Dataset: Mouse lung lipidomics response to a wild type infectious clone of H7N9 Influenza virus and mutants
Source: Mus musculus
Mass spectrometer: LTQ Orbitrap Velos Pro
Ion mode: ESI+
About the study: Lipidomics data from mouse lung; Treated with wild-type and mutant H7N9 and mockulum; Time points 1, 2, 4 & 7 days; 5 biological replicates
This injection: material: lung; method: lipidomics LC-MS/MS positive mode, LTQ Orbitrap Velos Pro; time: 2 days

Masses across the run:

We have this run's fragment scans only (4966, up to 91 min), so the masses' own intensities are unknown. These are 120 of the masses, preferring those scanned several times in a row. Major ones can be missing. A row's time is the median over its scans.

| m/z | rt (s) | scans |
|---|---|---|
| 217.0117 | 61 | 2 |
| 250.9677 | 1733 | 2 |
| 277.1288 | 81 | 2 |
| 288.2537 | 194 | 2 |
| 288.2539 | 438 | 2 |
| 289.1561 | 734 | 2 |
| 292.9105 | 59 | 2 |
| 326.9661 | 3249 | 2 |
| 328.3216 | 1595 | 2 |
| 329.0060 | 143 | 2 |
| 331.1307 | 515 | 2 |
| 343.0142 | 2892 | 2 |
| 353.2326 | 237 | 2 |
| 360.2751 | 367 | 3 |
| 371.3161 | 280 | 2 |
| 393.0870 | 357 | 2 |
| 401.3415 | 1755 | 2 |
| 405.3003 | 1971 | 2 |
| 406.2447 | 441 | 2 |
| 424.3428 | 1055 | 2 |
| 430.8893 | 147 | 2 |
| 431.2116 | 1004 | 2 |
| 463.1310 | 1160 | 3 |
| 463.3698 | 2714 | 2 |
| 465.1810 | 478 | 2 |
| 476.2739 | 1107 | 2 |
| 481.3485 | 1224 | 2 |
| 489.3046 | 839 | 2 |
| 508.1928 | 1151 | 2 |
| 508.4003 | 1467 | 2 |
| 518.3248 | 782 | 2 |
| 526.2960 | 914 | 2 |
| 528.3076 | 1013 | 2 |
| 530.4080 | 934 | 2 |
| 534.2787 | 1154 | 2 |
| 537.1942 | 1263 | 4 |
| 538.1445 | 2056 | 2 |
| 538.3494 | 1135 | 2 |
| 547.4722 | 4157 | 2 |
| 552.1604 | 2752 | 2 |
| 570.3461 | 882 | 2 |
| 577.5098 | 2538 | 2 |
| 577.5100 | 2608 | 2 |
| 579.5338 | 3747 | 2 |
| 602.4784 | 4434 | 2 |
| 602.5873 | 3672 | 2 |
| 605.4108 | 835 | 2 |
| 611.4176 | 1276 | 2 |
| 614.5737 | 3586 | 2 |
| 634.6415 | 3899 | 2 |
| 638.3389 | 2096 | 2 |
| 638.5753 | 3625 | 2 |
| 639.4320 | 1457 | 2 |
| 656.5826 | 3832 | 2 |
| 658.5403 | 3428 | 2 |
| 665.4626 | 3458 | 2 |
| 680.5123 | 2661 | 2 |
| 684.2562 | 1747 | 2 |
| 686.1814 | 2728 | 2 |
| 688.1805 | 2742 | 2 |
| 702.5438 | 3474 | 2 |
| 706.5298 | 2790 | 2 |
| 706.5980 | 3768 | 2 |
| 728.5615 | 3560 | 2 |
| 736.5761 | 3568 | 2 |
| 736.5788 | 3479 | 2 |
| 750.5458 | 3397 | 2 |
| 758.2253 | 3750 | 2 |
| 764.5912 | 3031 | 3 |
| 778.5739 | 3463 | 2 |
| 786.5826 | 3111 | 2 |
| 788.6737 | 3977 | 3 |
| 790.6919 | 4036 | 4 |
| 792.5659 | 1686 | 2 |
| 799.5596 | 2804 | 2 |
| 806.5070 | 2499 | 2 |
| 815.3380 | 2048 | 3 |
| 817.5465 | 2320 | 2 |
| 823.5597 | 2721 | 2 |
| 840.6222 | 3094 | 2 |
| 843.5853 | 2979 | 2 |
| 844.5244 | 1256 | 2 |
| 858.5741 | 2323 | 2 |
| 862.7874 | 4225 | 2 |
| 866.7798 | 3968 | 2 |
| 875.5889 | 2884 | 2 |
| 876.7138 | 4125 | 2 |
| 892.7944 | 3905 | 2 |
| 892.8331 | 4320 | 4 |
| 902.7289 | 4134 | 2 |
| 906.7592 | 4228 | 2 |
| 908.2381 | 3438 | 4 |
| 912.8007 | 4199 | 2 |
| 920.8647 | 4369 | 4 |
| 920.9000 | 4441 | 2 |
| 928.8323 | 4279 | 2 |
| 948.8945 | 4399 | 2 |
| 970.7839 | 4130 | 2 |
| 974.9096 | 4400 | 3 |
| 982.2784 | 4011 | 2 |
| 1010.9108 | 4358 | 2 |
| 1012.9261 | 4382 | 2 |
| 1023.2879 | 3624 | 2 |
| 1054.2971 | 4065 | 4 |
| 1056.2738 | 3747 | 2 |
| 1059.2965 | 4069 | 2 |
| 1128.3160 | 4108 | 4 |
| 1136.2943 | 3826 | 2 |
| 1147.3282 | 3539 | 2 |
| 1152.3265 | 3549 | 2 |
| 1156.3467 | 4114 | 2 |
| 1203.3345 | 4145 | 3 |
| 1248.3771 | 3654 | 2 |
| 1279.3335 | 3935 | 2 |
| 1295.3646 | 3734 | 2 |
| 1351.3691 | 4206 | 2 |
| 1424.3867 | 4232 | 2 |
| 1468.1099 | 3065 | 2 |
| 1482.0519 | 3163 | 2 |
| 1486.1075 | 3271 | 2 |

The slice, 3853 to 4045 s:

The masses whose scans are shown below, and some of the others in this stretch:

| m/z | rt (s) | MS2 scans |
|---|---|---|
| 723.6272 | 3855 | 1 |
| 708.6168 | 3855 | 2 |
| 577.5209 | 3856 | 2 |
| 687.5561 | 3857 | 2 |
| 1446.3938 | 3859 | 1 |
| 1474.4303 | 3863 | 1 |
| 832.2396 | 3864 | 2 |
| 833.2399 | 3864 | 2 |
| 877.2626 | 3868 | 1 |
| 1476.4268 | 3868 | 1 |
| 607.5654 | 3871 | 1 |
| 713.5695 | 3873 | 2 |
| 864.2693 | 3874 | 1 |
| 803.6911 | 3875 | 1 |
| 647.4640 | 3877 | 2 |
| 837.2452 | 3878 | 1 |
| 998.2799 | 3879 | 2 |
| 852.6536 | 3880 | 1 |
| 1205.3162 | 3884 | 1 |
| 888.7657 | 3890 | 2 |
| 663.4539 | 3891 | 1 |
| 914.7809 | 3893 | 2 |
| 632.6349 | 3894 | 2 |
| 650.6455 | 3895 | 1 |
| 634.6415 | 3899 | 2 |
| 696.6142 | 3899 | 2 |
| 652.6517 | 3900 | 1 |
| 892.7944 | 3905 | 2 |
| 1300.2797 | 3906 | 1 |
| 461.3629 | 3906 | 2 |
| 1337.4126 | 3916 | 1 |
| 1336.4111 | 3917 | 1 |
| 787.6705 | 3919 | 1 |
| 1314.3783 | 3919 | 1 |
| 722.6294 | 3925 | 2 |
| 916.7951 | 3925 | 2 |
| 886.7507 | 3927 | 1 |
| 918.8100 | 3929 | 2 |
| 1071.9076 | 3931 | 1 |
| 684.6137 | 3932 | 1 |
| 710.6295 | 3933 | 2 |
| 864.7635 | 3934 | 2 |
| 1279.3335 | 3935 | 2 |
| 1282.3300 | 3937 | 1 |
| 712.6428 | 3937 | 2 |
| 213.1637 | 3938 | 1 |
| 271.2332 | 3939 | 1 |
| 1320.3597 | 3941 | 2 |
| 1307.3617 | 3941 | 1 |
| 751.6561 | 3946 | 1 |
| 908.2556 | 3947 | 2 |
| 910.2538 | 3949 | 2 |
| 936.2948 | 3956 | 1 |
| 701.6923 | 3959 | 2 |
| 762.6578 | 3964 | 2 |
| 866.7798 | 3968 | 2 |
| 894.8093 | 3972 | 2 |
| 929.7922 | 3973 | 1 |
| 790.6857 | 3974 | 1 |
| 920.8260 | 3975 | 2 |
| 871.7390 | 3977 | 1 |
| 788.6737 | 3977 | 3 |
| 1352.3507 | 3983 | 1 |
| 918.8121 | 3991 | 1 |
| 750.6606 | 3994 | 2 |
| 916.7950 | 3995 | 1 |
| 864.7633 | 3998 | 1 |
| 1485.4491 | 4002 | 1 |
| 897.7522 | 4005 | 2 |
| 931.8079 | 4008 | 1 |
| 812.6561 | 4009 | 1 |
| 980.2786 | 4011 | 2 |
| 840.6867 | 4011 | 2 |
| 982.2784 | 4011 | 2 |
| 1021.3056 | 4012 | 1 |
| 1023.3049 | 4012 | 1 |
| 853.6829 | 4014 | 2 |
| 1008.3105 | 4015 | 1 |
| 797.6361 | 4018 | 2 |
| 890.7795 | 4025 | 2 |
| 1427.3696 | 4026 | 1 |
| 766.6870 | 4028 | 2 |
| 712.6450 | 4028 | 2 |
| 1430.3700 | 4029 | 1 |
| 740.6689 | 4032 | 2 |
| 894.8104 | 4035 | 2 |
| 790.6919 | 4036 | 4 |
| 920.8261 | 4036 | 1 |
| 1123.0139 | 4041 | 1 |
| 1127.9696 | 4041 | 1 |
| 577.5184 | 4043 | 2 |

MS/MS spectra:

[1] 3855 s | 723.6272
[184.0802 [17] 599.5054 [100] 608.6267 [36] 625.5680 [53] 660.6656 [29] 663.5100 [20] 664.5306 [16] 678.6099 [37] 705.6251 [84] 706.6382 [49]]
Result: Tentative composition C48H83O4+.

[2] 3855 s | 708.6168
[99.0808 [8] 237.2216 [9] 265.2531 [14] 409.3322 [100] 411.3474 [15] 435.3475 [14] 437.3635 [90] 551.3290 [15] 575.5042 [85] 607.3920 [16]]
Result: Lipid: TG 40:2 (C43H78O6, [M+NH4]+). Sum composition; the individual chains are not resolved.
Annotated peaks: 575.5042: C37H67O4+ (C6H15NO2 lost); 437.3635: C27H49O4+; 435.3475: C27H47O4+; 411.3474: C25H47O4+; 409.3322: C25H45O4+; 265.2531: C18H33O+; 237.2216: C16H29O+; 99.0808: C6H11O+

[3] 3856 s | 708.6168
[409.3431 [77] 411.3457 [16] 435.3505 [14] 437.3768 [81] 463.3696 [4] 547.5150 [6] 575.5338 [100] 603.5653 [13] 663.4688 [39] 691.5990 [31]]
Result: Tentative composition C43H82NO6+. A better scan would help confirm this. Much of the strong signal is not assigned to this ion.

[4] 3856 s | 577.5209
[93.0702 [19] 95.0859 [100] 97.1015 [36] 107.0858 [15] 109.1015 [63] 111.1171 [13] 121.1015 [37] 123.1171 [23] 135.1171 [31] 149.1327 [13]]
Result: The ion is C37H69O4+. Class: Glycerolipids.
Annotated peaks: 149.1327: C11H17+; 135.1171: C10H15+; 123.1171: C9H15+; 121.1015: C9H13+; 111.1171: C8H15+; 109.1015: C8H13+; 107.0858: C8H11+; 97.1015: C7H13+; 95.0859: C7H11+; 93.0702: C7H9+

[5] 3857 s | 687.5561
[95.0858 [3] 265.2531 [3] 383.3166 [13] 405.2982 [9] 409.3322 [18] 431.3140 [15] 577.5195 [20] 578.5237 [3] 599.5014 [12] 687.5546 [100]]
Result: Ion C41H76NaO6+, likely [M+Na]+ of C41H76O6; structure open. Class: Glycerolipids.
Annotated peaks: 687.5546: C41H76NaO6+ (precursor); 599.5014: C37H68NaO4+ (C4H8O2 lost); 431.3140: C25H44NaO4+; 409.3322: C25H45O4+; 405.2982: C23H42NaO4+; 383.3166: C23H43O4+; 265.2531: C18H33O+; 95.0858: C7H11+

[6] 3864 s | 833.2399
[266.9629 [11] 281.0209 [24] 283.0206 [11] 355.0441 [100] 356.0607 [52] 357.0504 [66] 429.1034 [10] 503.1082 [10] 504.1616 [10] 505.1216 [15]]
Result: Likely siloxane background ion. A better scan would help confirm this.

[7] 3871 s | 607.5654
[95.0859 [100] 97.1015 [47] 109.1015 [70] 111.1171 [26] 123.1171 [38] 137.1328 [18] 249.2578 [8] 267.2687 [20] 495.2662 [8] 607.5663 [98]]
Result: The ion is C39H75O4+. Class: Glycerolipids.
Annotated peaks: 607.5663: C39H75O4+ (precursor); 267.2687: C18H35O+; 249.2578: C18H33+; 137.1328: C10H17+; 123.1171: C9H15+; 111.1171: C8H15+; 109.1015: C8H13+; 97.1015: C7H13+; 95.0859: C7H11+

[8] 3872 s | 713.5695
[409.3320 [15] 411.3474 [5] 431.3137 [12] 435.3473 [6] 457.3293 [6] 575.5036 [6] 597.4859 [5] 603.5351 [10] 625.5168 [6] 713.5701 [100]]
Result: Tentative composition C43H78NaO6+.
Annotated peaks: 713.5701: C43H78NaO6+ (precursor); 625.5168: C39H70NaO4+ (C4H8O2 lost); 597.4859: C37H66NaO4+ (C6H12O2 lost); 457.3293: C27H46NaO4+; 431.3137: C25H44NaO4+; 411.3474: C25H47O4+; 409.3320: C25H45O4+

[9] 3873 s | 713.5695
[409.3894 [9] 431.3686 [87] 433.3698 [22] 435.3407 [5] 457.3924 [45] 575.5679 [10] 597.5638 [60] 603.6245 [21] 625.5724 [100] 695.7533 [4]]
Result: The ion is C43H78NaO6+. A better scan would help confirm this.

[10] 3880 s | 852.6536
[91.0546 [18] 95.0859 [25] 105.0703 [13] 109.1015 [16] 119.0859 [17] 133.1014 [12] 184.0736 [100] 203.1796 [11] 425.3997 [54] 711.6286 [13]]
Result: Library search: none. Formula: undetermined. Small ions: 133.1014 C10H13+, 119.0859 C9H11+, 109.1015 C8H13+, 105.0703 C8H9+, 95.0859 C7H11+, 91.0546 C7H7+. Commonly read as 91.0546 (benzyl or tropylium), though other structures fit.

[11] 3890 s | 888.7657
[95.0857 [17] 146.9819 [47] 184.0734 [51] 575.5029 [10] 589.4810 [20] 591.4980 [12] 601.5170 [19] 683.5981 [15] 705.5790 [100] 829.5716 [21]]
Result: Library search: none. Formula: undetermined. Small ions: 95.0857 C7H11+.

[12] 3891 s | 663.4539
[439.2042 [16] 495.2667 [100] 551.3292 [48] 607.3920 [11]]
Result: [M+H]+ of Tris(2,4-di-tert-butylphenyl)phosphate (C42H63O4P); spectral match. CC(C)(C)c1ccc(OP(=O)(Oc2ccc(C(C)(C)C)cc2C(C)(C)C)Oc2ccc(C(C)(C)C)cc2C(C)(C)C)c(C(C)(C)C)c1 No standard was run, so an isomer is possible. Belongs to Organic acids and derivatives / Organic phosphoric acids and derivatives.
Annotated peaks: 607.3920: C38H56O4P+ (C4H8 lost); 551.3292: C34H48O4P+ (C8H16 lost); 495.2667: C30H40O4P+ (C12H24 lost); 439.2042: C26H32O4P+

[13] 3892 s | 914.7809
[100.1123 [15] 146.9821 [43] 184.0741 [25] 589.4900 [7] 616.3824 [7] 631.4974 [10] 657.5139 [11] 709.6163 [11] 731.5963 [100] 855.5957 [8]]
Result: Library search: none. Formula: undetermined. Small ions: 100.1123 C6H14N+.

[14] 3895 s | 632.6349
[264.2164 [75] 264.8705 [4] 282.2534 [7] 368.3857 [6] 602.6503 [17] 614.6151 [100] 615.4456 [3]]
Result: The ion is C42H82NO2+. A better scan would help confirm this.

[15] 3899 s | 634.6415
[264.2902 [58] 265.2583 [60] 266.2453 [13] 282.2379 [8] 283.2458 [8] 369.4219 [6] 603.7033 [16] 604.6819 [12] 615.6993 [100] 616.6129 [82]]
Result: Tentative composition C42H82NO2+. The selected precursor is its M+2 isotope peak.

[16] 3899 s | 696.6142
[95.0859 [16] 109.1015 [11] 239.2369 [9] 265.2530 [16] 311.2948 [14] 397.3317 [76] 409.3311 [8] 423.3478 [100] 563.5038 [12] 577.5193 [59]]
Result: Lipid: TG 39:1 (C42H78O6, [M+NH4]+).
Annotated peaks: 577.5193: C37H69O4+ (C5H13NO2 lost); 563.5038: C36H67O4+ (C6H15NO2 lost); 423.3478: C26H47O4+; 409.3311: C25H45O4+; 397.3317: C24H45O4+; 311.2948: C20H39O2+; 265.2530: C18H33O+; 239.2369: C16H31O+; 109.1015: C8H13+; 95.0859: C7H11+

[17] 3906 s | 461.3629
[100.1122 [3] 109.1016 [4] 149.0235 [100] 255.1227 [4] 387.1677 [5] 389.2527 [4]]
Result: Ion C29H49O4+, likely [M+H]+ of C29H48O4; structure open. Class: Benzene and substituted derivatives. A better scan would help confirm this.
Structure candidates for C29H48O4 [M+H]+, most likely first: 1-O-decyl 2-O-undecyl benzene-1,2-dicarboxylate, CCCCCCCCCCCOC(=O)c1ccccc1C(=O)OCCCCCCCCCC 0.13; 2-henicosoxycarbonylbenzoic acid, CCCCCCCCCCCCCCCCCCCCCOC(=O)c1ccccc1C(=O)O 0.08; other 0.79
Annotated peaks: 149.0235: C8H5O3+; 109.1016: C8H13+

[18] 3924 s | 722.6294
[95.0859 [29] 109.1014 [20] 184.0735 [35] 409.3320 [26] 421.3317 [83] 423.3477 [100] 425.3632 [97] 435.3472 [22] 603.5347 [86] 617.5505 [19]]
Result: triacylglycerol; TG 41:2; C44H80O6; [M+NH4]+.
Annotated peaks: 617.5505: C40H73O4+ (C4H11NO2 lost); 603.5347: C39H71O4+ (C5H13NO2 lost); 435.3472: C27H47O4+; 425.3632: C26H49O4+; 423.3477: C26H47O4+; 421.3317: C26H45O4+; 409.3320: C25H45O4+; 109.1014: C8H13+; 95.0859: C7H11+

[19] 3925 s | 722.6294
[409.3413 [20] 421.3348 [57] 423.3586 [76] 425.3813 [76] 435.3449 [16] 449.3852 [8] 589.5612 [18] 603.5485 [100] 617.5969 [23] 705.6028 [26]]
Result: The ion is C44H84NO6+. A better scan would help confirm this.

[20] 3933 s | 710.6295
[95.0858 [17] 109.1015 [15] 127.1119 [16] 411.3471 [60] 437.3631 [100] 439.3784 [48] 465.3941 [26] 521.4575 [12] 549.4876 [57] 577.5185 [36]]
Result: Level 3: TG 40:1 | C43H80O6 | [M+NH4]+. Only the total of carbons and double bonds is known.
Annotated peaks: 577.5185: C37H69O4+ (C6H15NO2 lost); 549.4876: C35H65O4+ (C8H19NO2 lost); 521.4575: C33H61O4+ (C10H23NO2 lost); 465.3941: C29H53O4+; 439.3784: C27H51O4+; 437.3631: C27H49O4+; 411.3471: C25H47O4+; 127.1119: C8H15O+; 109.1015: C8H13+; 95.0858: C7H11+

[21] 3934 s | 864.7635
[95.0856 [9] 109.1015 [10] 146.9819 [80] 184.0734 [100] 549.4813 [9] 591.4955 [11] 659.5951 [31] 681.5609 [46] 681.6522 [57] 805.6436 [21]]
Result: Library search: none. Formula: undetermined. Small ions: 109.1015 C8H13+, 95.0856 C7H11+.

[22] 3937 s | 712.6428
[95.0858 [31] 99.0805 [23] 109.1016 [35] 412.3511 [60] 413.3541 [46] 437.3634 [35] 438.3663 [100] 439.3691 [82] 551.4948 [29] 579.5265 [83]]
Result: Tentative composition C43H86NO6+.

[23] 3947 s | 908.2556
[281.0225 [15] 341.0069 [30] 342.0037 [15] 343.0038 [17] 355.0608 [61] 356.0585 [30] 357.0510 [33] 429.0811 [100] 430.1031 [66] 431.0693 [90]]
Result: Likely siloxane background ion. A better scan would help confirm this.

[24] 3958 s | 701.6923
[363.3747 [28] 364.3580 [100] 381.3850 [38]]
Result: The ion is C46H89N2O2+.
Annotated peaks: 381.3850: C24H49N2O+; 364.3580: C24H46NO+; 363.3747: C24H47N2+

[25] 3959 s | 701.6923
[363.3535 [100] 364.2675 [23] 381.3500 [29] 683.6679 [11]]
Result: The ion is C46H89N2O2+. A better scan would help confirm this. Much of the strong signal is not assigned to this ion.

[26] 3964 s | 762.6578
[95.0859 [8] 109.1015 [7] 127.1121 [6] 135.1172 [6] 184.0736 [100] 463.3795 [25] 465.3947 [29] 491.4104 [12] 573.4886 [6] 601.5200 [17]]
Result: Level 3: TG 44:3 | C47H84O6 | [M+NH4]+.
Annotated peaks: 601.5200: C39H69O4+ (C8H19NO2 lost); 573.4886: C37H65O4+ (C10H23NO2 lost); 491.4104: C31H55O4+; 465.3947: C29H53O4+; 463.3795: C29H51O4+; 135.1172: C10H15+; 127.1121: C8H15O+; 109.1015: C8H13+; 95.0859: C7H11+

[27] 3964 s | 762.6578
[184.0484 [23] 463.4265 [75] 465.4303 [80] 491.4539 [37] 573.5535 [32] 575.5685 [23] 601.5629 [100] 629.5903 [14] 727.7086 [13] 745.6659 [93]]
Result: The ion is C47H88NO6+. A better scan would help confirm this.

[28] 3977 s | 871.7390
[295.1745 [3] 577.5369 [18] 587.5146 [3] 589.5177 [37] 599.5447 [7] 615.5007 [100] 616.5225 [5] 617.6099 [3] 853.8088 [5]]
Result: Tentative composition C53H100NaO7+. A better scan would help confirm this.

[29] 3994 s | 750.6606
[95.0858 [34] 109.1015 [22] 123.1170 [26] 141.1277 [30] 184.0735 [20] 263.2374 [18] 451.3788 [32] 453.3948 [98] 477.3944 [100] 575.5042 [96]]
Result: Lipid: TG 43:2 (C46H84O6, [M+NH4]+). Only the total of carbons and double bonds is known.
Annotated peaks: 575.5042: C37H67O4+ (C9H21NO2 lost); 477.3944: C30H53O4+; 453.3948: C28H53O4+; 451.3788: C28H51O4+; 263.2374: C18H31O+; 141.1277: C9H17O+; 123.1170: C9H15+; 109.1015: C8H13+; 95.0858: C7H11+

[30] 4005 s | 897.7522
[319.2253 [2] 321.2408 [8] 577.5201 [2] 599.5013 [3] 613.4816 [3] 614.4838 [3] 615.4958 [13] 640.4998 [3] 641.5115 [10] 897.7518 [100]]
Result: Tentative composition C55H102NaO7+.
Annotated peaks: 897.7518: C55H102NaO7+ (precursor); 641.5115: C39H70NaO5+; 615.4958: C37H68NaO5+; 613.4816: C37H66NaO5+; 599.5013: C37H68NaO4+; 321.2408: C18H34NaO3+; 319.2253: C18H32NaO3+

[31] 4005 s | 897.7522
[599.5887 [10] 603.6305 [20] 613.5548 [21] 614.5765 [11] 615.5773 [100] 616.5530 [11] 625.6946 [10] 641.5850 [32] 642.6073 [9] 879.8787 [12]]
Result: Tentative composition C55H102NaO7+. A better scan would help confirm this.

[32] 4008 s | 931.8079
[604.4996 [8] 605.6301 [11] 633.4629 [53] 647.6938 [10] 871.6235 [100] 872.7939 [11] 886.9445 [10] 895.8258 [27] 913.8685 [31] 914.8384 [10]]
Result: Tentative composition C57H107N2O7+. Another ion of the same compound would help confirm this.

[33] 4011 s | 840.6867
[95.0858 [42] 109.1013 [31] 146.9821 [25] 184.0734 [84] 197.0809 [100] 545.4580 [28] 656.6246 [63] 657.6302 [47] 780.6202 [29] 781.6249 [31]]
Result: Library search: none. Formula: undetermined. Small ions: 109.1013 C8H13+, 95.0858 C7H11+.

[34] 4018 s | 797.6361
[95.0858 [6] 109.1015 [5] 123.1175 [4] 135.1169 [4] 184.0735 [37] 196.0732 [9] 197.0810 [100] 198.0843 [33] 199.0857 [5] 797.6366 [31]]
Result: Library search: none. Formula: undetermined. Small ions: 109.1015 C8H13+, 95.0858 C7H11+.

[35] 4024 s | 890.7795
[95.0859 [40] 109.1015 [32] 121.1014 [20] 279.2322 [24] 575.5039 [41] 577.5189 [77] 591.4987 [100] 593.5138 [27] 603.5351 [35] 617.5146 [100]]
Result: The ion is C55H104NO7+. Class: Glycerolipids.
Annotated peaks: 617.5146: C39H69O5+; 603.5351: C39H71O4+; 593.5138: C37H69O5+; 591.4987: C37H67O5+; 577.5189: C37H69O4+; 575.5039: C37H67O4+; 279.2322: C18H31O2+; 121.1014: C9H13+; 109.1015: C8H13+; 95.0859: C7H11+

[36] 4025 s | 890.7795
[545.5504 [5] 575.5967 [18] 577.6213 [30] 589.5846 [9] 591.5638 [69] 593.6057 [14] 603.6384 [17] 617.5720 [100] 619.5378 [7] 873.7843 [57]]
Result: The ion is C55H104NO7+. A better scan would help confirm this.

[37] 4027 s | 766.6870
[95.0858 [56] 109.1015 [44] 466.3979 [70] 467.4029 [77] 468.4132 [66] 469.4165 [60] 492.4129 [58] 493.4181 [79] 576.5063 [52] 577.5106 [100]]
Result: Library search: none. Formula: undetermined. Small ions: 109.1015 C8H13+, 95.0858 C7H11+.

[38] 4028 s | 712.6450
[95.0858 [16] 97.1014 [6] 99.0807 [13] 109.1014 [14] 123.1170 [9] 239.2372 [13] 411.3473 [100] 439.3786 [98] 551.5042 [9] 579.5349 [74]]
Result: [M+NH4]+ of TG 40:0, C43H82O6 (rule-based lipid annotation). Only the total of carbons and double bonds is known.
Annotated peaks: 579.5349: C37H71O4+ (C6H15NO2 lost); 551.5042: C35H67O4+ (C8H19NO2 lost); 439.3786: C27H51O4+; 411.3473: C25H47O4+; 239.2372: C16H31O+; 123.1170: C9H15+; 109.1014: C8H13+; 99.0807: C6H11O+; 97.1014: C7H13+; 95.0858: C7H11+

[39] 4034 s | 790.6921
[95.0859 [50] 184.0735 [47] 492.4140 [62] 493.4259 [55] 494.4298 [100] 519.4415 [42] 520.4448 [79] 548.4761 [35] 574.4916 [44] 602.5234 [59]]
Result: Level 3: TG 46:3 | C49H88O6 | [M+NH4]+. Only the total of carbons and double bonds is known.
Annotated peaks: 519.4415: C33H59O4+; 493.4259: C31H57O4+; 95.0859: C7H11+

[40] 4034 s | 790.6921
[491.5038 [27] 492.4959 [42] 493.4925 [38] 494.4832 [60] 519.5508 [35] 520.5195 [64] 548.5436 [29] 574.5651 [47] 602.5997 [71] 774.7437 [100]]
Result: The ion is C49H92NO6+. A better scan would help confirm this.

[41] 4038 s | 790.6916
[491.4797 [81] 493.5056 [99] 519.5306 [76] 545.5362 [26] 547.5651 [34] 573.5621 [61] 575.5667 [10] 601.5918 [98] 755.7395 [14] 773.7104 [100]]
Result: The ion is C49H92NO6+. A better scan would help confirm this.

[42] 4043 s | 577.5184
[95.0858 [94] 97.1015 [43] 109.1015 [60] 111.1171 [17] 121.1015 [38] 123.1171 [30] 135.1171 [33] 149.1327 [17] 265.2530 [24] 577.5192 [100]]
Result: The ion is C37H69O4+. Class: Glycerolipids.
Annotated peaks: 577.5192: C37H69O4+ (precursor); 265.2530: C18H33O+; 149.1327: C11H17+; 135.1171: C10H15+; 123.1171: C9H15+; 121.1015: C9H13+; 111.1171: C8H15+; 109.1015: C8H13+; 97.1015: C7H13+; 95.0858: C7H11+

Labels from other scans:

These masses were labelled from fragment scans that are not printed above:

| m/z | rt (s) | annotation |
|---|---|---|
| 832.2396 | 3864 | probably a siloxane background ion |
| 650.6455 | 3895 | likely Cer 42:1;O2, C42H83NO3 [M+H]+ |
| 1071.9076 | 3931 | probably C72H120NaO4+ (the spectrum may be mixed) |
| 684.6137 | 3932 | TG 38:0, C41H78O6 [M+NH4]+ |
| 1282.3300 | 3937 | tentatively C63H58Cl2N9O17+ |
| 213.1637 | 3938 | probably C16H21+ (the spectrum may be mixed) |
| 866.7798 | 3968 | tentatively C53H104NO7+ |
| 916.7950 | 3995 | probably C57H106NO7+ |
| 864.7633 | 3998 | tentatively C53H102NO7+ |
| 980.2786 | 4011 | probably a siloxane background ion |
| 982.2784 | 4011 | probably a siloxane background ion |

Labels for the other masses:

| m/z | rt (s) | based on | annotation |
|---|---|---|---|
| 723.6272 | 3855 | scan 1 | tentatively C48H83O4+ |
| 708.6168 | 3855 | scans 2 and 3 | TG 40:2, C43H78O6 [M+NH4]+ |
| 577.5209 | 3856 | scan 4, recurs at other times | C37H69O4+ (perhaps background, or a peak's tail) |
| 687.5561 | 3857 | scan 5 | probably C41H76O6 [M+Na]+ |
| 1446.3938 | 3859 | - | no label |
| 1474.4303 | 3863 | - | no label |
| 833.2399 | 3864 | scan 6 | probably a siloxane background ion |
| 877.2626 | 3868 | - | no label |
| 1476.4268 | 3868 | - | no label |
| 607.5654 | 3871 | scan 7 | C39H75O4+ |
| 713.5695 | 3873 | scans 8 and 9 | tentatively C43H78NaO6+ |
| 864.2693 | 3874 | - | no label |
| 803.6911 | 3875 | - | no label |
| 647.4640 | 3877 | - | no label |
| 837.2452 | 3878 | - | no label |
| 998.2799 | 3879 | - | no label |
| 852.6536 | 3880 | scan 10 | no label |
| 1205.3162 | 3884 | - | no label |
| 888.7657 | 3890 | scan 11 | no label |
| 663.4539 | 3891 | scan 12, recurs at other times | putatively Tris(2,4-di-tert-butylphenyl)phosphate, C42H63O4P [M+H]+, usually a lab contaminant (perhaps background, or a peak's tail) |
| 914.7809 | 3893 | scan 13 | no label |
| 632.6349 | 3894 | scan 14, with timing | probably [M+H-H2O]+ of the molecule that gives 650.6455 (likely Cer 42:1;O2) |
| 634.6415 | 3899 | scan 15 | perhaps an isotope peak of C42H82NO2+ |
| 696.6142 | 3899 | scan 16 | TG 39:1, C42H78O6 [M+NH4]+ |
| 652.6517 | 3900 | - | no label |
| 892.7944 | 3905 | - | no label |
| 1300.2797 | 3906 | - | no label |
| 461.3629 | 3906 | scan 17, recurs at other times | probably C29H48O4 [M+H]+ (perhaps background, or a peak's tail) |
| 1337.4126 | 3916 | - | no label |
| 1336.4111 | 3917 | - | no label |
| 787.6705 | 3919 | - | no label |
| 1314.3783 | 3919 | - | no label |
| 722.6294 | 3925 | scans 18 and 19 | TG 41:2, C44H80O6 [M+NH4]+ |
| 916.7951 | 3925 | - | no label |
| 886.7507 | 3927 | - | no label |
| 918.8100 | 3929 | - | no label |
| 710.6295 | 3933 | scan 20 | TG 40:1, C43H80O6 [M+NH4]+ |
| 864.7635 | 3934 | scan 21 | no label |
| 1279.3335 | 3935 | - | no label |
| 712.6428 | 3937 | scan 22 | tentatively C43H86NO6+ |
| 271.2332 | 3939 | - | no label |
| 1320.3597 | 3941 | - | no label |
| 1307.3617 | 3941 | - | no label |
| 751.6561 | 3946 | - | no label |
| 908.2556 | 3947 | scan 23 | probably a siloxane background ion |
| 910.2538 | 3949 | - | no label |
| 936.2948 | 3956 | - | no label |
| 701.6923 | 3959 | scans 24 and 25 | C46H89N2O2+ |
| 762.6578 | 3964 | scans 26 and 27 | TG 44:3, C47H84O6 [M+NH4]+ |
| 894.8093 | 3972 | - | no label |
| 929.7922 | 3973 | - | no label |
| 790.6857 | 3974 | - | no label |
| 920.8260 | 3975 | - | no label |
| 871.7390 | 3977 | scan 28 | tentatively C53H100NaO7+ |
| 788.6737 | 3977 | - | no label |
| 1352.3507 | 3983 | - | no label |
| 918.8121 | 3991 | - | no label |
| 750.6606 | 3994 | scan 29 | TG 43:2, C46H84O6 [M+NH4]+ |
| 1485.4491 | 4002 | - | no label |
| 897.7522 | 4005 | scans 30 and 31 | tentatively C55H102NaO7+ |
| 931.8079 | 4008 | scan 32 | tentatively C57H107N2O7+ |
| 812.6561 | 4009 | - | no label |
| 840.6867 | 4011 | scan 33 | no label |
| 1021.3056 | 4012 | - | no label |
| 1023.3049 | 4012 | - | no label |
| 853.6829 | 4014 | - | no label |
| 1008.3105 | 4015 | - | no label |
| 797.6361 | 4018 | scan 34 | no label |
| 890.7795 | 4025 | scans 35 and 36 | C55H104NO7+ |
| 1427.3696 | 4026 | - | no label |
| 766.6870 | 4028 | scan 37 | no label |
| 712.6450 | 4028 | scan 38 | TG 40:0, C43H82O6 [M+NH4]+ |
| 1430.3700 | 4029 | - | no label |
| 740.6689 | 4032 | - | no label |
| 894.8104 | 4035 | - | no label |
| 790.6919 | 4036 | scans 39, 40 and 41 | TG 46:3, C49H88O6 [M+NH4]+ |
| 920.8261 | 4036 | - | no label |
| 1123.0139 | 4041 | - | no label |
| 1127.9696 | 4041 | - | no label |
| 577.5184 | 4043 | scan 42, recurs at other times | C37H69O4+ (perhaps background, or a peak's tail) |

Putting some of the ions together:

- At 3895 s, 2 masses probably come from one molecule, likely Cer 42:1;O2 (C42H83NO3): 650.6455 [M+H]+ and 632.6349 [M+H-H2O]+.